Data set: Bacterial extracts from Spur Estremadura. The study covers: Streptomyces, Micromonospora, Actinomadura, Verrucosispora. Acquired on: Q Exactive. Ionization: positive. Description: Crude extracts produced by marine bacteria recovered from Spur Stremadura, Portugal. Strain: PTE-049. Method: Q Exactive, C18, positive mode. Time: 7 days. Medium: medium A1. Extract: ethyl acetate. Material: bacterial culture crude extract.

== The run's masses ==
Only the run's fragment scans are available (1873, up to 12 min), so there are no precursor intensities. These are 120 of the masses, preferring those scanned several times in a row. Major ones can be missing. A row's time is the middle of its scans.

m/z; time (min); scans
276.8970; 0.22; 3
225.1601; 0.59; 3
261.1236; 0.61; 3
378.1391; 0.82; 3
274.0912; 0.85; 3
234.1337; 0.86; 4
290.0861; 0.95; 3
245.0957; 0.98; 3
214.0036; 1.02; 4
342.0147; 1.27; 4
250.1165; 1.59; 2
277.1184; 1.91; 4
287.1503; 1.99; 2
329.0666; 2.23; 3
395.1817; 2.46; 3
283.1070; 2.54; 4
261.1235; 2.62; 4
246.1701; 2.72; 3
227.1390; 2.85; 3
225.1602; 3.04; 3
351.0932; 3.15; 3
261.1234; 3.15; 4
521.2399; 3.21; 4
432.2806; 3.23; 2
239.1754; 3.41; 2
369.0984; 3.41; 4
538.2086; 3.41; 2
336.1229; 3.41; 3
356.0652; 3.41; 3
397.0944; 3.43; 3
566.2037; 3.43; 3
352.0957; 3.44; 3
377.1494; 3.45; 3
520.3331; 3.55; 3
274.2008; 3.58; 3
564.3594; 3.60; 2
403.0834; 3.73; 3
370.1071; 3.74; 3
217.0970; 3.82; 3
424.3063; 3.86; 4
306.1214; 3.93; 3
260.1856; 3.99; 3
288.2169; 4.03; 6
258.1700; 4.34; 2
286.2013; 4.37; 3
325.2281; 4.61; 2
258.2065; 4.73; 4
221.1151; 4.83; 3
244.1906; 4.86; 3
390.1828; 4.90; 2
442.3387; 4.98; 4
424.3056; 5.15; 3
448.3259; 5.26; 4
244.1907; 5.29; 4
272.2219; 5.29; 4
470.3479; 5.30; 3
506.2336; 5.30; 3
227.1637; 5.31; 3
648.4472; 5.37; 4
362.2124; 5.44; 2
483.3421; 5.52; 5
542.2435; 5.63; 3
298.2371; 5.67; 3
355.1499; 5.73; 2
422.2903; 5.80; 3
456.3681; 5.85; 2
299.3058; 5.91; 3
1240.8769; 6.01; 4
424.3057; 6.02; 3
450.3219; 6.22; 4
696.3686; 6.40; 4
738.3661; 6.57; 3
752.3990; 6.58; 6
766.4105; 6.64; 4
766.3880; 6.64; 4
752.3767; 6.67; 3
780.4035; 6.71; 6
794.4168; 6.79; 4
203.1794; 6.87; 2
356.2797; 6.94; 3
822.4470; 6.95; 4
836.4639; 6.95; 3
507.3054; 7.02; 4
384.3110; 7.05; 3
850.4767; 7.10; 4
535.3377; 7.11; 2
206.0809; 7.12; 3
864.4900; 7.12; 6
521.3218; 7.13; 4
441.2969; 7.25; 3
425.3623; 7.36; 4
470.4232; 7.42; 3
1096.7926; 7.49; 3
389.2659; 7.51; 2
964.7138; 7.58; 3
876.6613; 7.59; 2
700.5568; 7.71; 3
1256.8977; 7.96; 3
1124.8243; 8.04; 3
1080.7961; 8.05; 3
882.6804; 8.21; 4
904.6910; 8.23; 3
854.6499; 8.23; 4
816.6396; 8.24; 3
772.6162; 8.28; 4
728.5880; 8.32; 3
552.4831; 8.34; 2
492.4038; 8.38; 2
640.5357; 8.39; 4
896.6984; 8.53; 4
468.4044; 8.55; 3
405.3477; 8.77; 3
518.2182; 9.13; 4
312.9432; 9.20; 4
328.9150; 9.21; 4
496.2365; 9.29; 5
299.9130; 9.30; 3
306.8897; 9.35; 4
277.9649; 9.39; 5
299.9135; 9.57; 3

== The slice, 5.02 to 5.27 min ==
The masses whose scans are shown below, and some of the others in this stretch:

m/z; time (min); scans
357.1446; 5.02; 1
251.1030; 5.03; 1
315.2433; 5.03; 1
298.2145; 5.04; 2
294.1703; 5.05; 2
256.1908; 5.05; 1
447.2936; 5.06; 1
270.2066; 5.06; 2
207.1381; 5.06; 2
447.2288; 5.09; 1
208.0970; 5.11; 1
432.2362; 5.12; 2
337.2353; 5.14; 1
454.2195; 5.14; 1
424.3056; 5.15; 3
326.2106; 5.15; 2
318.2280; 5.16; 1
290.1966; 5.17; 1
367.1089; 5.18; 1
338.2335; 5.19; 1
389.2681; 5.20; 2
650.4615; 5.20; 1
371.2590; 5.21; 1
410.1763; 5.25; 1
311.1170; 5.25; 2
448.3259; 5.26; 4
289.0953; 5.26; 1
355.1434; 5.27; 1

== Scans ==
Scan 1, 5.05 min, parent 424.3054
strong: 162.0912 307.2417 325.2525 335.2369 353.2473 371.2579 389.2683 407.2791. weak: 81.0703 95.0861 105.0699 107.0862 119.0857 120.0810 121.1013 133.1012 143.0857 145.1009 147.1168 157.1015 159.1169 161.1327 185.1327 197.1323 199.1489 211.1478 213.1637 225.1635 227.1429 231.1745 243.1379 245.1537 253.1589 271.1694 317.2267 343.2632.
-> The ion is C24H42NO5+.
Annotated peaks:
- 95.0861 C7H11+
- 133.1012 C10H13+
- 145.1009 C11H13+
- 147.1168 C11H15+
- 157.1015 C12H13+
- 159.1169 C12H15+
- 162.0912 C10H12NO+
- 185.1327 C14H17+
- 197.1323 C15H17+
- 211.1478 C16H19+
- 213.1637 C16H21+
- 225.1635 C17H21+
- 231.1745 C16H23O+
- 307.2417 C23H31+
- 325.2525 C23H33O+
- 335.2369 C24H31O+
- 343.2632 C23H35O2+
- 353.2473 C24H33O2+
- 371.2579 C24H35O3+
- 389.2683 C24H37O4+
- 407.2791 C24H39O5+

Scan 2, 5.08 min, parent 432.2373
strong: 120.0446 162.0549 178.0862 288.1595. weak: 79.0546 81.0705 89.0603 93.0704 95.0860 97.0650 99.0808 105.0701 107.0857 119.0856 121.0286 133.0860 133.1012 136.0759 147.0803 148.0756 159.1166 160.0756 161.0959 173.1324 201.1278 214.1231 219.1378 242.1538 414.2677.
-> Likely formula C24H33NO6 ([M+H]+, ion C24H34NO6+).
Annotated peaks:
- 81.0705 C6H9+
- 93.0704 C7H9+
- 95.0860 C7H11+
- 99.0808 C6H11O+
- 119.0856 C9H11+
- 120.0446 C7H6NO+
- 121.0286 C7H5O2+
- 136.0759 C8H10NO+
- 162.0549 C9H8NO2+
- 173.1324 C13H17+
- 178.0862 C10H12NO2+
- 201.1278 C14H17O+
- 242.1538 C16H20NO+
- 288.1595 C17H22NO3+
Chance of each structure for C24H33NO6 [M+H]+:
- 15% CC(=O)Nc1ccc(C(=O)CC(O)C(C)CC(C)C(O)C(C)C=CC=CC(=O)O)cc1 (in silico)
- 85% not listed

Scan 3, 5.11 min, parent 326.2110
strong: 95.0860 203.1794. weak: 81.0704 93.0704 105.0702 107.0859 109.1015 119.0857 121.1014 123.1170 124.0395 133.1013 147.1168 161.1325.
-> Likely formula C21H27NO2 ([M+H]+, ion C21H28NO2+).
Annotated peaks:
- 81.0704 C6H9+
- 95.0860 C7H11+
- 107.0859 C8H11+
- 109.1015 C8H13+
- 119.0857 C9H11+
- 123.1170 C9H15+
- 124.0395 C6H6NO2+
- 133.1013 C10H13+
- 147.1168 C11H15+
- 161.1325 C12H17+
- 203.1794 C15H23+
Chance of each structure for C21H27NO2 [M+H]+:
- 6% C=CC1(C)CCC(C(=C)COC(=O)c2cccnc2)CC1C(=C)C
- 5% C=CC1(C)CCC(C(=C)C)CC1C(=C)COC(=O)c1cccnc1
- 4% C=CC1(C)CCC(C(=C)COC(=O)c2ccncc2)CC1C(=C)C
- 85% not listed

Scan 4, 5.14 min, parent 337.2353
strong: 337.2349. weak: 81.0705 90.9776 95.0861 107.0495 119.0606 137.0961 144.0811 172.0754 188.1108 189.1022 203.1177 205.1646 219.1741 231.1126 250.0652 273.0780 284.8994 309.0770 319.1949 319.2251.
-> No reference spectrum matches. Ranked ion formulas (unconfirmed): C16H29N6O2+, score 0.48. Losses from the precursor: H2O to 319.2251. Fragments with one fitting formula: 144.0811 C10H10N+, 137.0961 C9H13O+, 119.0606 C7H7N2+, 107.0495 C7H7O+, 95.0861 C7H11+, 81.0705 C6H9+.

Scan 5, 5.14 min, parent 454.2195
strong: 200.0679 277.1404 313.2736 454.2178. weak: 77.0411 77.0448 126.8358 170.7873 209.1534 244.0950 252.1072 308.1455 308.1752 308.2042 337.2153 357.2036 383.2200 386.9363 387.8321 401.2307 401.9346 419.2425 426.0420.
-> Comes out with scan 2, and the two masses fit one molecule, C24H33NO6, as [M+H]+ there and [M+Na]+ here. So this ion is probably C24H33NNaO6+.
Annotated peaks:
- 200.0679 C10H11NNaO2+
- 209.1534 C13H21O2+
- 244.0950 C12H15NNaO3+
- 277.1404 C14H22NaO4+
- 308.1455 C14H23NNaO5+
- 308.1752 C19H25NaO2+•
- 357.2036 C20H30NaO4+
- 401.2307 C24H33O5+
- 454.2178 C24H33NNaO6+ (precursor)

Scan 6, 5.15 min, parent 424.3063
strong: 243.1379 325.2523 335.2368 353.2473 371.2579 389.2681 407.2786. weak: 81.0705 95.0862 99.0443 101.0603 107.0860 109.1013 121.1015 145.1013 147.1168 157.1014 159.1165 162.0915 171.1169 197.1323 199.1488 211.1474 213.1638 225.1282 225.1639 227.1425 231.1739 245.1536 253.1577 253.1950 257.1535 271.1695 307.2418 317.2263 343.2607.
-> Likely 3-alpha-7-beta-12-keto, CC(CCC(=O)O)C1CCC2C3C(O)CC4CC(O)CCC4(C)C3CC(=O)C12C or a close isomer (C24H38O5, [M+NH4]+). Class: Steroids and steroid derivatives.
Annotated peaks:
- 145.1013 C11H13+
- 147.1168 C11H15+
- 157.1014 C12H13+
- 159.1165 C12H15+
- 197.1323 C15H17+
- 213.1638 C16H21+
- 227.1425 C16H19O+
- 307.2418 C23H31+
- 325.2523 C23H33O+
- 335.2368 C24H31O+
- 353.2473 C24H33O2+
- 371.2579 C24H35O3+
- 389.2681 C24H37O4+
- 407.2786 C24H39O5+
Chance of each structure for C24H38O5 [M+NH4]+:
- 45% 3-alpha-7-beta-12-keto, CC(CCC(=O)O)C1CCC2C3C(O)CC4CC(O)CCC4(C)C3CC(=O)C12C
- 5% CC(CCC(=O)O)C1CCC2C3C(=O)C(O)C4CC(O)CCC4(C)C3CCC12C
- 4% 3alpha,12beta-Dihydroxy-11-oxo-5beta-cholan-24-oic Acid, CC(CCC(=O)O)C1CCC2C3CCC4CC(O)CCC4(C)C3C(=O)C(O)C12C
- 3% CC(CCC(=O)O)C1CCC2C3OC(=O)CC4CC(O)CCC4(C)C3CCC12C
- 3% CC(CCC(=O)O)C1CC(=O)C2C3CCC4CC(O)CCC4(C)C3CC(O)C12C
- 40% not listed

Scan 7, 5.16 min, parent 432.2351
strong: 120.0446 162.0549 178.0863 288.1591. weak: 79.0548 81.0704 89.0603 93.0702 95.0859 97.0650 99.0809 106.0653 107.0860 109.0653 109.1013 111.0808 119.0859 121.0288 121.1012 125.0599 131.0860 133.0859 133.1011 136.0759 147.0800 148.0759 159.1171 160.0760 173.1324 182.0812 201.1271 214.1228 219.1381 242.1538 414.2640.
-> Likely formula C24H33NO6 ([M+H]+, ion C24H34NO6+).
Annotated peaks:
- 81.0704 C6H9+
- 93.0702 C7H9+
- 99.0809 C6H11O+
- 119.0859 C9H11+
- 120.0446 C7H6NO+
- 121.0288 C7H5O2+
- 136.0759 C8H10NO+
- 162.0549 C9H8NO2+
- 173.1324 C13H17+
- 178.0863 C10H12NO2+
- 242.1538 C16H20NO+
- 288.1591 C17H22NO3+
Chance of each structure for C24H33NO6 [M+H]+:
- 15% CC(=O)Nc1ccc(C(=O)CC(O)C(C)CC(C)C(O)C(C)C=CC=CC(=O)O)cc1 (in silico)
- 85% not listed

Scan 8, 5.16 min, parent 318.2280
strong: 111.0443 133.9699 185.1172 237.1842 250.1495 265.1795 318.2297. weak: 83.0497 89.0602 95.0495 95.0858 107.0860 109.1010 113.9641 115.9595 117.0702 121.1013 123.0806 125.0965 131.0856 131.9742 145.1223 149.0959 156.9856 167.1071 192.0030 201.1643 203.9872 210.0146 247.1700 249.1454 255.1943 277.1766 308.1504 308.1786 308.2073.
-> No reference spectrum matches. No confident formula. Fragments with one fitting formula: 145.1223 C8H17O2+, 125.0965 C8H13O+, 117.0702 C9H9+, 111.0443 C6H7O2+, 109.1010 C8H13+, 107.0860 C8H11+, 95.0858 C7H11+, 89.0602 C4H9O2+, 83.0497 C5H7O+.

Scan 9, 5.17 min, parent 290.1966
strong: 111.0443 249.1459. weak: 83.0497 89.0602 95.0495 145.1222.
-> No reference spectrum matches. No confident formula. Fragments with one fitting formula: 89.0602 C4H9O2+, 83.0497 C5H7O+.

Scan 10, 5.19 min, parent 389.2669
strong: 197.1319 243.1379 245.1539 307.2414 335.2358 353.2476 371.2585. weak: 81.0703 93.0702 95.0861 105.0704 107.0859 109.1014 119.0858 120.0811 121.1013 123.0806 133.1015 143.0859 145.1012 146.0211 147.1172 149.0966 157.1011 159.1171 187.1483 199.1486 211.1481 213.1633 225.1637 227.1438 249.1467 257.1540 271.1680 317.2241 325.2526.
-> Comes out with scan 6, and the two masses fit one molecule, C24H38O5, as [M+NH4]+ there and [M+H-H2O]+ here. So this ion is probably C24H37O4+.
Annotated peaks:
- 81.0703 C6H9+
- 93.0702 C7H9+
- 95.0861 C7H11+
- 105.0704 C8H9+
- 107.0859 C8H11+
- 109.1014 C8H13+
- 119.0858 C9H11+
- 121.1013 C9H13+
- 123.0806 C8H11O+
- 133.1015 C10H13+
- 143.0859 C11H11+
- 145.1012 C11H13+
- 147.1172 C11H15+
- 149.0966 C10H13O+
- 157.1011 C12H13+
- 159.1171 C12H15+
- 187.1483 C14H19+
- 197.1319 C15H17+
- 199.1486 C15H19+
- 211.1481 C16H19+
- 213.1633 C16H21+
- 225.1637 C17H21+
- 227.1438 C16H19O+
- 243.1379 C16H19O2+
- 245.1539 C16H21O2+
- 257.1540 C17H21O2+
- 271.1680 C18H23O2+
- 307.2414 C23H31+
- 325.2526 C23H33O+
- 335.2358 C24H31O+
- 353.2476 C24H33O2+
- 371.2585 C24H35O3+

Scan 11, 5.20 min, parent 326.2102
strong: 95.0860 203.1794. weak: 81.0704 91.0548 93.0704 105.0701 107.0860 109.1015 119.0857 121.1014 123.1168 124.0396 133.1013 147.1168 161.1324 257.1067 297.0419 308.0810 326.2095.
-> Likely formula C21H27NO2 ([M+H]+, ion C21H28NO2+).
Annotated peaks:
- 81.0704 C6H9+
- 91.0548 C7H7+
- 95.0860 C7H11+
- 107.0860 C8H11+
- 109.1015 C8H13+
- 119.0857 C9H11+
- 123.1168 C9H15+
- 124.0396 C6H6NO2+
- 133.1013 C10H13+
- 147.1168 C11H15+
- 161.1324 C12H17+
- 203.1794 C15H23+
- 326.2095 C21H28NO2+ (precursor)
Chance of each structure for C21H27NO2 [M+H]+:
- 6% C=CC1(C)CCC(C(=C)COC(=O)c2cccnc2)CC1C(=C)C
- 5% C=CC1(C)CCC(C(=C)C)CC1C(=C)COC(=O)c1cccnc1
- 4% C=CC1(C)CCC(C(=C)COC(=O)c2ccncc2)CC1C(=C)C
- 85% not listed

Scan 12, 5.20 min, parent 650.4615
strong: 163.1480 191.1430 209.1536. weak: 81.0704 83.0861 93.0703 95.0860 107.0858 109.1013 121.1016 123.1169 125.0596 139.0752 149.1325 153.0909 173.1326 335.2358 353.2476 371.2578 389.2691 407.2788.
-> Ion formula probably C37H64NO8+.
Annotated peaks:
- 107.0858 C8H11+
- 123.1169 C9H15+
- 149.1325 C11H17+
- 163.1480 C12H19+
- 173.1326 C13H17+
- 191.1430 C13H19O+
- 209.1536 C13H21O2+
- 353.2476 C24H33O2+
- 371.2578 C24H35O3+
- 389.2691 C24H37O4+
- 407.2788 C24H39O5+

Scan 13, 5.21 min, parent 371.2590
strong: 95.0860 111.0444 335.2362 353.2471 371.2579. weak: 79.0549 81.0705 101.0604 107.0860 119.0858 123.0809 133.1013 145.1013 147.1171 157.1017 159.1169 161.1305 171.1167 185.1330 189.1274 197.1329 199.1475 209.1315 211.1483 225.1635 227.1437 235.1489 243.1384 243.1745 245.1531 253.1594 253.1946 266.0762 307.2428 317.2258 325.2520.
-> Appears at about the same time as scan 6, and together they fit one molecule, C24H38O5, as [M+NH4]+ there and [M+H-2H2O]+ here. The ion is then C24H35O3+.
Annotated peaks:
- 79.0549 C6H7+
- 81.0705 C6H9+
- 95.0860 C7H11+
- 101.0604 C5H9O2+
- 107.0860 C8H11+
- 111.0444 C6H7O2+
- 119.0858 C9H11+
- 123.0809 C8H11O+
- 133.1013 C10H13+
- 145.1013 C11H13+
- 147.1171 C11H15+
- 157.1017 C12H13+
- 159.1169 C12H15+
- 171.1167 C13H15+
- 185.1330 C14H17+
- 189.1274 C13H17O+
- 197.1329 C15H17+
- 199.1475 C15H19+
- 209.1315 C16H17+
- 211.1483 C16H19+
- 225.1635 C17H21+
- 227.1437 C16H19O+
- 243.1384 C16H19O2+
- 243.1745 C17H23O+
- 245.1531 C16H21O2+
- 253.1594 C18H21O+
- 253.1946 C19H25+
- 307.2428 C23H31+
- 317.2258 C24H29+
- 325.2520 C23H33O+
- 335.2362 C24H31O+
- 353.2471 C24H33O2+
- 371.2579 C24H35O3+ (precursor)

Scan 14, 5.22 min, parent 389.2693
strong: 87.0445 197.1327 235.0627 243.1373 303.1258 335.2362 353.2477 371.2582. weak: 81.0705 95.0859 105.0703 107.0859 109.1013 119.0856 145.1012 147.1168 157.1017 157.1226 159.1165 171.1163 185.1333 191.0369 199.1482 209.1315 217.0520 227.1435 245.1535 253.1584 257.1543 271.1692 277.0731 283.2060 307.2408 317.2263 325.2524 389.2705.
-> Comes out with scan 6, and the two masses fit one molecule, C24H38O5, as [M+NH4]+ there and [M+H-H2O]+ here. The ion is then C24H37O4+.
Annotated peaks:
- 81.0705 C6H9+
- 87.0445 C4H7O2+
- 95.0859 C7H11+
- 105.0703 C8H9+
- 107.0859 C8H11+
- 109.1013 C8H13+
- 119.0856 C9H11+
- 145.1012 C11H13+
- 147.1168 C11H15+
- 157.1017 C12H13+
- 157.1226 C9H17O2+
- 159.1165 C12H15+
- 171.1163 C13H15+
- 185.1333 C14H17+
- 197.1327 C15H17+
- 199.1482 C15H19+
- 227.1435 C16H19O+
- 243.1373 C16H19O2+
- 245.1535 C16H21O2+
- 257.1543 C17H21O2+
- 271.1692 C18H23O2+
- 283.2060 C20H27O+
- 307.2408 C23H31+
- 317.2263 C24H29+
- 325.2524 C23H33O+
- 335.2362 C24H31O+
- 353.2477 C24H33O2+
- 371.2582 C24H35O3+
- 389.2705 C24H37O4+ (precursor)

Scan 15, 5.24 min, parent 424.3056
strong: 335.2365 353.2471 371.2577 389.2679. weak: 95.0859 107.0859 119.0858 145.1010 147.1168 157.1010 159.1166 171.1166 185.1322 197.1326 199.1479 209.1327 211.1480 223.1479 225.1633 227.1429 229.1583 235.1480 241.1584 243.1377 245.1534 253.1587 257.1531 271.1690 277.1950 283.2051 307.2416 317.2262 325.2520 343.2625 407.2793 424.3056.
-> Likely CC(CCC(=O)O)C1CCC2C3C(=O)C(O)C4CC(O)CCC4(C)C3CCC12C or a close isomer (C24H38O5, [M+NH4]+).
Annotated peaks:
- 145.1010 C11H13+
- 197.1326 C15H17+
- 211.1480 C16H19+
- 227.1429 C16H19O+
- 307.2416 C23H31+
- 325.2520 C23H33O+
- 335.2365 C24H31O+
- 353.2471 C24H33O2+
- 371.2577 C24H35O3+
- 389.2679 C24H37O4+
- 407.2793 C24H39O5+
- 424.3056 C24H42NO5+ (precursor)
Chance of each structure for C24H38O5 [M+NH4]+:
- 14% CC(CCC(=O)O)C1CCC2C3C(=O)C(O)C4CC(O)CCC4(C)C3CCC12C
- 86% not listed

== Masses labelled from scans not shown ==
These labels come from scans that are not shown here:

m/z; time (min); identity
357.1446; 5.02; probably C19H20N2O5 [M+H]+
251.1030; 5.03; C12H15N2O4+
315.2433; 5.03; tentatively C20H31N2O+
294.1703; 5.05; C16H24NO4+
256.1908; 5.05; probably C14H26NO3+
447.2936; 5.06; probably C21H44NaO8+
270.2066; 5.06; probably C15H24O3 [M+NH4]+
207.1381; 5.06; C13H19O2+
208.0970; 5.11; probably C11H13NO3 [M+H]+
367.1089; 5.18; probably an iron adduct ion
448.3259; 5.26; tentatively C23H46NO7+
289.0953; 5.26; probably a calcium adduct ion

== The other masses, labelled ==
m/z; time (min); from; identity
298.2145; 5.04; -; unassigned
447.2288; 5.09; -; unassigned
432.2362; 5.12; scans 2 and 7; probably C24H33NO6 [M+H]+
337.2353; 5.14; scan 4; unassigned
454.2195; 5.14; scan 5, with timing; probably [M+Na]+ of the molecule that gives 432.2362 (C24H33NO6)
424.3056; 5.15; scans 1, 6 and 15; likely 3-alpha-7-beta-12-keto or an isomer, C24H38O5 [M+NH4]+
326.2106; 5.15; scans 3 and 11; probably C21H27NO2 [M+H]+
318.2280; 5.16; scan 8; unassigned
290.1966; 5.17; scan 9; unassigned
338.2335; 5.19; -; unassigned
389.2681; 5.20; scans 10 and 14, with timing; probably [M+H-H2O]+ of the molecule that gives 424.3056 (likely 3-alpha-7-beta-12-keto or an isomer)
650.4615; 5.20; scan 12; tentatively C37H64NO8+
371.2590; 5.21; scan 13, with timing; probably [M+H-2H2O]+ of the molecule that gives 424.3056 (likely 3-alpha-7-beta-12-keto or an isomer)
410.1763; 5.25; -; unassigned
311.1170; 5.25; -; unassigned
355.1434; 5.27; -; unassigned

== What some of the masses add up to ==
- At 5.12 min, 2 masses probably come from one molecule, C24H33NO6: 432.2362 [M+H]+ and 454.2195 [M+Na]+.
- At 5.15 min, 3 masses probably come from one molecule, likely 3-alpha-7-beta-12-keto or an isomer (C24H38O5): 424.3056 [M+NH4]+, 389.2681 [M+H-H2O]+ and 371.2590 [M+H-2H2O]+.